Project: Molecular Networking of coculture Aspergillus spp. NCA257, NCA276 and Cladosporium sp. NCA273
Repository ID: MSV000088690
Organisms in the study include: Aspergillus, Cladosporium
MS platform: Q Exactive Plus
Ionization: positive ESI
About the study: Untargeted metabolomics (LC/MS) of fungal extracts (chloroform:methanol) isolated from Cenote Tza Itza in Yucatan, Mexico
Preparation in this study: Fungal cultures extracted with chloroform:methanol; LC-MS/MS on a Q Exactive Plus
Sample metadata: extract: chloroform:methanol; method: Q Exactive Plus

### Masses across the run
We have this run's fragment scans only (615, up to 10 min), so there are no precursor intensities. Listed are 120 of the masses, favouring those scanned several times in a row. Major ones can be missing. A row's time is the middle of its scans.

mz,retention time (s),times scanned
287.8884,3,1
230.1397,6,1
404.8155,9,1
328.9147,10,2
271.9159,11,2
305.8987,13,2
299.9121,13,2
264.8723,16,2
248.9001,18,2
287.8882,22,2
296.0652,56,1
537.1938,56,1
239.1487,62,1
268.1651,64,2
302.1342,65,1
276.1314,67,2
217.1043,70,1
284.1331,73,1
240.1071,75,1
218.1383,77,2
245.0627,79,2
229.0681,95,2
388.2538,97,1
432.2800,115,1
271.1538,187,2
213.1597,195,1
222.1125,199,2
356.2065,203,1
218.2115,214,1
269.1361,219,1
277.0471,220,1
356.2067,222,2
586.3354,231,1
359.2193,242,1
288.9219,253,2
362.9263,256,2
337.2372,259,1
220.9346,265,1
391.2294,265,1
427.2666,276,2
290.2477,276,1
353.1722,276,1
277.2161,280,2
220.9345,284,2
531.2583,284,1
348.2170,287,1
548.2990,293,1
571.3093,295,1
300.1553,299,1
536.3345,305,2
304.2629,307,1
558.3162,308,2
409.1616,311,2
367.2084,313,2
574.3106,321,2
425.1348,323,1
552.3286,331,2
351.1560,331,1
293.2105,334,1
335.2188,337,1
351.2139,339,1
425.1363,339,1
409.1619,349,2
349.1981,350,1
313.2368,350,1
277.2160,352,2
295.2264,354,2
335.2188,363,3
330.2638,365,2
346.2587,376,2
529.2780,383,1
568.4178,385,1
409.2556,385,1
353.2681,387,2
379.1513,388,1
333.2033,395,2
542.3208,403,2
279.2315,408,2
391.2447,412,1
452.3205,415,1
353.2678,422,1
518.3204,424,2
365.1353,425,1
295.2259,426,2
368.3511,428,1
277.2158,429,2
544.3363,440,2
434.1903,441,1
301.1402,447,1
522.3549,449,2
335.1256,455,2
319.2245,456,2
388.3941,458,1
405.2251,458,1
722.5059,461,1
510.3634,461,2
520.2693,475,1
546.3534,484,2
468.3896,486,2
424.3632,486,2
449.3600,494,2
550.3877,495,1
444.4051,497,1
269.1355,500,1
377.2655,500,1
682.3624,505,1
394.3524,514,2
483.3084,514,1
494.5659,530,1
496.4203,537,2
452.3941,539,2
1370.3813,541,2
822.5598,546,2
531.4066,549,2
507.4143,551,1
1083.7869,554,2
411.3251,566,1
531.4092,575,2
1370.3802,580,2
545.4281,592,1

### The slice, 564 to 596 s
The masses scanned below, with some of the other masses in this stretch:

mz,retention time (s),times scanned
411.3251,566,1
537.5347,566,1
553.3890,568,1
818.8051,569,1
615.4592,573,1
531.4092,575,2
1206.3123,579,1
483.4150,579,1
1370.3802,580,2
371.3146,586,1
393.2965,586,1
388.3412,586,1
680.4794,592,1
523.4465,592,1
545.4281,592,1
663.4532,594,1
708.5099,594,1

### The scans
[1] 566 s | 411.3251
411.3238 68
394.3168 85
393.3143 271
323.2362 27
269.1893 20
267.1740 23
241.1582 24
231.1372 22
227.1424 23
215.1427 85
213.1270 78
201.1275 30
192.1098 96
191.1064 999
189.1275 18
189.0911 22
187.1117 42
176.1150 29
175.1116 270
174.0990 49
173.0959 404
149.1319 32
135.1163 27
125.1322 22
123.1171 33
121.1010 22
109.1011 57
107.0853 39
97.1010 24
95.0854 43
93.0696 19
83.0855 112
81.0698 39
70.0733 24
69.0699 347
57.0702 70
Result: C28H43O2+; most likely C28H42O2 as [M+H]+. No structure assigned. Confidence 0.88. Class: Steroids and steroid derivatives.
Peaks:
  m/z 411.3238 C28H43O2+ (precursor)
  m/z 393.3143 C28H41O+ loss of H2O
  m/z 215.1427 C15H19O+
  m/z 213.1270 C15H17O+
  m/z 191.1064 C12H15O2+
  m/z 187.1117 C13H15O+
  m/z 175.1116 C12H15O+
  m/z 173.0959 C12H13O+
  m/z 109.1011 C8H13+
  m/z 95.0854 C7H11+
  m/z 83.0855 C6H11+
  m/z 69.0699 C5H9+
  m/z 57.0702 C4H9+
Structure candidates, most likely first:
  CC(C)C(C)C=CC(C)C1CCC2C3=C(CCC21C)C1(C)CCC(O)CC1=CC3=O as [M+H]+ (44%)
  Ergosterol peroxide, CC(C)C(C)C=CC(C)C1CCC2C1(C)CCC1C23C=CC2(CC(O)CCC12C)OO3 as [M+H-H2O]+ (4%)
  not listed (52%)

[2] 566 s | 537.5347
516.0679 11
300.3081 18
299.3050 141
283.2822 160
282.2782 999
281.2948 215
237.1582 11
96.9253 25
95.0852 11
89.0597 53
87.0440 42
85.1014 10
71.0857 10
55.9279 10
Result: [M+H]+ of C34H68N2O2; a weak lead is N-[2-(hexadecanoylamino)ethyl]hexadecanamide, CCCCCCCCCCCCCCCC(=O)NCCNC(=O)CCCCCCCCCCCCCCC or something close to it. Confidence 0.68. Class: Fatty Acyls.
Peaks:
  m/z 299.3050 C18H39N2O+
  m/z 282.2782 C18H36NO+
  m/z 281.2948 C18H37N2+
  m/z 87.0440 C4H7O2+

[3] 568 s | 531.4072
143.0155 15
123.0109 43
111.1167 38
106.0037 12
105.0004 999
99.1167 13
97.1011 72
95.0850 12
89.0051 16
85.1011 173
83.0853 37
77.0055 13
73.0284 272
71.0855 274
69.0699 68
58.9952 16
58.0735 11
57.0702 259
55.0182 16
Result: Likely CCCCCCCCCCCCOC(=O)CCSCCC(=O)OCCCCCCC(O)CCCCC or a close isomer (C30H58O5S, [M+H]+). Confidence 0.87. Class: Carboxylic acids and derivatives.
Peaks:
  m/z 123.0109 C3H7O3S+
  m/z 105.0004 C3H5O2S+
  m/z 97.1011 C7H13+
  m/z 85.1011 C6H13+
  m/z 73.0284 C3H5O2+
  m/z 71.0855 C5H11+
  m/z 69.0699 C5H9+
  m/z 57.0702 C4H9+

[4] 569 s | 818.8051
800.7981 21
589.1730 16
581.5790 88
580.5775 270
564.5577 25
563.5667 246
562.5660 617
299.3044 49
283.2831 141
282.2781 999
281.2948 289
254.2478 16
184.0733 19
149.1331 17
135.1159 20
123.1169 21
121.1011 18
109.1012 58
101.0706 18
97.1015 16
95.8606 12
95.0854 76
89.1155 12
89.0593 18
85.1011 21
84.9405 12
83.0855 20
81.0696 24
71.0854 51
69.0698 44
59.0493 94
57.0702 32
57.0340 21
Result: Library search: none. No formula scored well. Low-mass fragments fit 109.1012 C8H13+, 95.0854 C7H11+, 71.0854 C5H11+, 59.0493 C3H7O+.

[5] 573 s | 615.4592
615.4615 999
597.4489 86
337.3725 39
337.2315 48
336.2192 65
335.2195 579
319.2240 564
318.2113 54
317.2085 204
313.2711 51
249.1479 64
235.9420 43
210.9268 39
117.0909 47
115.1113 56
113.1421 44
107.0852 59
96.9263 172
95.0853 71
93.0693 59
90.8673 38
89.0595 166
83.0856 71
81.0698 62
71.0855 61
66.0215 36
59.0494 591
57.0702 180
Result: Best ion formula, uncertain: C36H64NaO6+. Confidence 0.60.
Peaks:
  m/z 615.4615 C36H64NaO6+ (precursor)
  m/z 597.4489 C36H62NaO5+ loss of H2O
  m/z 335.2195 C18H32NaO4+
  m/z 319.2240 C18H32NaO3+
  m/z 317.2085 C18H30NaO3+
  m/z 249.1479 C15H21O3+
  m/z 117.0909 C6H13O2+
  m/z 115.1113 C7H15O+
  m/z 107.0852 C8H11+
  m/z 95.0853 C7H11+
  m/z 93.0693 C7H9+
  m/z 83.0856 C6H11+
  m/z 81.0698 C6H9+
  m/z 71.0855 C5H11+
  m/z 59.0494 C3H7O+
  m/z 57.0702 C4H9+

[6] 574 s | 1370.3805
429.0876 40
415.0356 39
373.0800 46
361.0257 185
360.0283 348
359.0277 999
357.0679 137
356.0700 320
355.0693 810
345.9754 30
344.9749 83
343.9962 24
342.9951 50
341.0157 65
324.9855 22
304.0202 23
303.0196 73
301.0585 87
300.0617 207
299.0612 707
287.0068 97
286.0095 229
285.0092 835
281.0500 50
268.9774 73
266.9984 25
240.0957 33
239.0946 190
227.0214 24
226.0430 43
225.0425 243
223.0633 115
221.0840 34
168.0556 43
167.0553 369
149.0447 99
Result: Reads as siloxane background ion. Confidence 0.95.

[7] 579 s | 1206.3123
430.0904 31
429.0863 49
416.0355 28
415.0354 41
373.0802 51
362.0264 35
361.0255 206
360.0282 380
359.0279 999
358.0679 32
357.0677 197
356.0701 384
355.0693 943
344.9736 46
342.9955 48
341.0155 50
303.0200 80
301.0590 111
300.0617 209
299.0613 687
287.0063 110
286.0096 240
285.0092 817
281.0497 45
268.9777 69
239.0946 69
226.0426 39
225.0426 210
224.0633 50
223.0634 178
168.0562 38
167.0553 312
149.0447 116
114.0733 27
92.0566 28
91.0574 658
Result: Reads as siloxane background ion. Confidence 0.95.

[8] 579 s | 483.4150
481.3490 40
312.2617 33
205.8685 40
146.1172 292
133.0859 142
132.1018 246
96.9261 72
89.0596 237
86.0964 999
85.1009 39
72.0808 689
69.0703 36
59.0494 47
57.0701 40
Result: C28H55N2O4+; most likely C28H54N2O4 as [M+H]+. No structure assigned. Confidence 0.94. Class: Carboxylic acids and derivatives.
Peaks:
  m/z 146.1172 C7H16NO2+
  m/z 132.1018 C6H14NO2+
  m/z 86.0964 C5H12N+
  m/z 72.0808 C4H10N+
  m/z 59.0494 C3H7O+
  m/z 57.0701 C4H9+

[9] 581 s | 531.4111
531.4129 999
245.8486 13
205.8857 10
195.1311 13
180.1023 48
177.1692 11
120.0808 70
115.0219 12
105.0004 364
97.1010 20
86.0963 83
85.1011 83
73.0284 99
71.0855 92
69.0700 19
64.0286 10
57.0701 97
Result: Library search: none. Ranked ion formulas (unconfirmed): C29H60N2O2PS+, score 0.69. If right, neutral C29H59N2O2PS, [M+H]+. Low-mass fragments fit 120.0808 C8H10N+, 97.1010 C7H13+, 86.0963 C5H12N+, 85.1011 C6H13+, 73.0284 C3H5O2+, 71.0855 C5H11+, 69.0700 C5H9+, 57.0701 C4H9+. Possible markers: 120.0808 (phenylalanine immonium), 86.0963 (leucine or isoleucine immonium).

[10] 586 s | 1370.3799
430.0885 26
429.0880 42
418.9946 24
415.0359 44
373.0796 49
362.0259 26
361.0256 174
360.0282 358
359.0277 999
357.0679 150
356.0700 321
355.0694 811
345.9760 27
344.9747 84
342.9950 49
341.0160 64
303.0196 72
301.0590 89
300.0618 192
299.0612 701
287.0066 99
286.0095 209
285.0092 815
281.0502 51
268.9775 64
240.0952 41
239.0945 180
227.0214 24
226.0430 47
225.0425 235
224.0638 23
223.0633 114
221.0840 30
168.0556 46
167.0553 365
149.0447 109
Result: Reads as siloxane background ion. Confidence 0.95.

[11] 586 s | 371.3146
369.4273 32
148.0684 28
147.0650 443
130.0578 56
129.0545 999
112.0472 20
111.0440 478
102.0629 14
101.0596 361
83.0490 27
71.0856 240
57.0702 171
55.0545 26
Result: Level 2: Di(2-ethylhexyl) adipate | C22H42O4 | [M+H]+ | CCCCC(CC)COC(=O)CCCCC(=O)OCC(CC)CCCC.
Peaks:
  m/z 147.0650 C6H11O4+
  m/z 129.0545 C6H9O3+
  m/z 111.0440 C6H7O2+
  m/z 101.0596 C5H9O2+
  m/z 83.0490 C5H7O+
  m/z 71.0856 C5H11+
  m/z 57.0702 C4H9+ (piece *CCCC)
  m/z 55.0545 C4H7+

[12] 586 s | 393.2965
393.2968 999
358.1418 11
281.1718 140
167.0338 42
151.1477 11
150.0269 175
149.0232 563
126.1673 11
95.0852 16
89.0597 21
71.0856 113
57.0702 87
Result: Appears at about the same time as scan 11, and together they fit one molecule, C22H42O4, as [M+H]+ there and [M+Na]+ here. The ion is then C22H42NaO4+.

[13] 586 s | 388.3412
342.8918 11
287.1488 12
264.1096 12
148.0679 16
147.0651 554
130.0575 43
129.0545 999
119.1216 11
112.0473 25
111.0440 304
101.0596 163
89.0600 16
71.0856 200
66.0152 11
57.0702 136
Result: Appears at about the same time as scan 11, and the two masses fit one molecule, C22H42O4, as [M+H]+ there and [M+NH4]+ here. C22H42O4, seen as [M+NH4]+; assigned to Di(2-ethylhexyl) adipate, CCCCC(CC)COC(=O)CCCCC(=O)OCC(CC)CCCC. Confidence 0.93.
Peaks:
  m/z 147.0651 C6H11O4+
  m/z 129.0545 C6H9O3+
  m/z 111.0440 C6H7O2+
  m/z 101.0596 C5H9O2+
  m/z 71.0856 C5H11+
  m/z 57.0702 C4H9+ (piece *CCCC)
Structure candidates for C22H42O4 [M+NH4]+, most likely first:
  Di(2-ethylhexyl) adipate, CCCCC(CC)COC(=O)CCCCC(=O)OCC(CC)CCCC (93%)
  not listed (7%)

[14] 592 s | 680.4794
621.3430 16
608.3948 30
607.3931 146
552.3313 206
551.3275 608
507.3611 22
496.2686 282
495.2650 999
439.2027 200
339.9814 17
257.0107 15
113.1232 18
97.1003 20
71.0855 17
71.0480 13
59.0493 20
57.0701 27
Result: [M+NH4]+ of C42H63O4P; a weak lead is Tris(2,4-di-tert-butylphenyl)phosphate, CC(C)(C)c1ccc(OP(=O)(Oc2ccc(C(C)(C)C)cc2C(C)(C)C)Oc2ccc(C(C)(C)C)cc2C(C)(C)C)c(C(C)(C)C)c1 or something close to it. Confidence 0.65.
Peaks:
  m/z 607.3931 C38H56O4P+ loss of C4H11N
  m/z 551.3275 C34H48O4P+
  m/z 495.2650 C30H40O4P+
  m/z 439.2027 C26H32O4P+
Structure candidates for C42H63O4P [M+NH4]+, most likely first:
  Tris(2,4-di-tert-butylphenyl)phosphate, CC(C)(C)c1ccc(OP(=O)(Oc2ccc(C(C)(C)C)cc2C(C)(C)C)Oc2ccc(C(C)(C)C)cc2C(C)(C)C)c(C(C)(C)C)c1 (43%)
  tris(3,5-ditert-butylphenyl) phosphate, CC(C)(C)c1cc(OP(=O)(Oc2cc(C(C)(C)C)cc(C(C)(C)C)c2)Oc2cc(C(C)(C)C)cc(C(C)(C)C)c2)cc(C(C)(C)C)c1 (5%)
  not listed (52%)

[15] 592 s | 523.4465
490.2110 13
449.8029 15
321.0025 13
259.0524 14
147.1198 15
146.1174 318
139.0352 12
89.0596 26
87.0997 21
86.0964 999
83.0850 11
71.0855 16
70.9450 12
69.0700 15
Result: Best ion formula, uncertain: C31H59N2O4+. Confidence 0.75.
Peaks:
  m/z 146.1174 C7H16NO2+
  m/z 86.0964 C5H12N+

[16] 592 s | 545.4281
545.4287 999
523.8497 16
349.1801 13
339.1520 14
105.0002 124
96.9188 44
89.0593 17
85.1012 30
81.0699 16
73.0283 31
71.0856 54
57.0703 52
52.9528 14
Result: Best ion formula, uncertain: C31H58N2NaO4+. Another ion of the same compound would help confirm this.

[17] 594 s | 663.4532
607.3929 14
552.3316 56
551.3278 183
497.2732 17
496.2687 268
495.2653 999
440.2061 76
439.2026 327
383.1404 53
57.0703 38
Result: Appears at about the same time as scan 14, and the two masses fit one molecule, C42H63O4P, as [M+NH4]+ there and [M+H]+ here. Likely Tris(2,4-di-tert-butylphenyl)phosphate, CC(C)(C)c1ccc(OP(=O)(Oc2ccc(C(C)(C)C)cc2C(C)(C)C)Oc2ccc(C(C)(C)C)cc2C(C)(C)C)c(C(C)(C)C)c1 (C42H63O4P, [M+H]+). Confidence 0.83. Class: Organic phosphoric acids and derivatives.
Peaks:
  m/z 551.3278 C34H48O4P+
  m/z 495.2653 C30H40O4P+
  m/z 439.2026 C26H32O4P+
  m/z 383.1404 C22H24O4P+
Structure candidates for C42H63O4P [M+H]+, most likely first:
  Tris(2,4-di-tert-butylphenyl)phosphate, CC(C)(C)c1ccc(OP(=O)(Oc2ccc(C(C)(C)C)cc2C(C)(C)C)Oc2ccc(C(C)(C)C)cc2C(C)(C)C)c(C(C)(C)C)c1 (83%)
  not listed (17%)

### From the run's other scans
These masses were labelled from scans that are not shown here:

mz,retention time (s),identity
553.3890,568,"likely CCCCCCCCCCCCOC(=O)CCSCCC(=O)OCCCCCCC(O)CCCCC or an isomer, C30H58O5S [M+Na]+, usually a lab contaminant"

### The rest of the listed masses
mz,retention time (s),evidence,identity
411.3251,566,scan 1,probably C28H42O2 [M+H]+
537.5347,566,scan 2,"tentatively N-[2-(hexadecanoylamino)ethyl]hexadecanamide or an isomer, C34H68N2O2 [M+H]+, usually a lab contaminant"
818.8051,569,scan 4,unknown
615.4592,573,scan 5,tentatively C36H64NaO6+
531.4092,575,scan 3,"likely CCCCCCCCCCCCOC(=O)CCSCCC(=O)OCCCCCCC(O)CCCCC or an isomer, C30H58O5S [M+H]+, usually a lab contaminant"
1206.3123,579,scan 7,probably a siloxane background ion
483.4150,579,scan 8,probably C28H54N2O4 [M+H]+
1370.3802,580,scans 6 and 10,probably a siloxane background ion
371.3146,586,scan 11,"putatively Di(2-ethylhexyl) adipate, C22H42O4 [M+H]+, usually a lab contaminant"
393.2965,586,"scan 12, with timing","probably [M+Na]+ of the molecule that gives 371.3146 (putatively Di(2-ethylhexyl) adipate), usually a lab contaminant"
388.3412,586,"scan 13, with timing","probably [M+NH4]+ of the molecule that gives 371.3146 (putatively Di(2-ethylhexyl) adipate), usually a lab contaminant"
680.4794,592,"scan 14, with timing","probably [M+NH4]+ of the molecule that gives 663.4532 (likely Tris(2,4-di-tert-butylphenyl)phosphate), usually a lab contaminant"
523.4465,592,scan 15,tentatively C31H59N2O4+
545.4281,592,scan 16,tentatively C31H58N2NaO4+
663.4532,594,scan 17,"likely Tris(2,4-di-tert-butylphenyl)phosphate, C42H63O4P [M+H]+, usually a lab contaminant"
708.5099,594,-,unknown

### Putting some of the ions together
- At 586 s, 3 masses probably come from one molecule, putatively Di(2-ethylhexyl) adipate (C22H42O4), usually a lab contaminant: 371.3146 [M+H]+, 393.2965 [M+Na]+ and 388.3412 [M+NH4]+.
- At 594 s, 2 masses probably come from one molecule, likely Tris(2,4-di-tert-butylphenyl)phosphate (C42H63O4P), usually a lab contaminant: 663.4532 [M+H]+ and 680.4794 [M+NH4]+.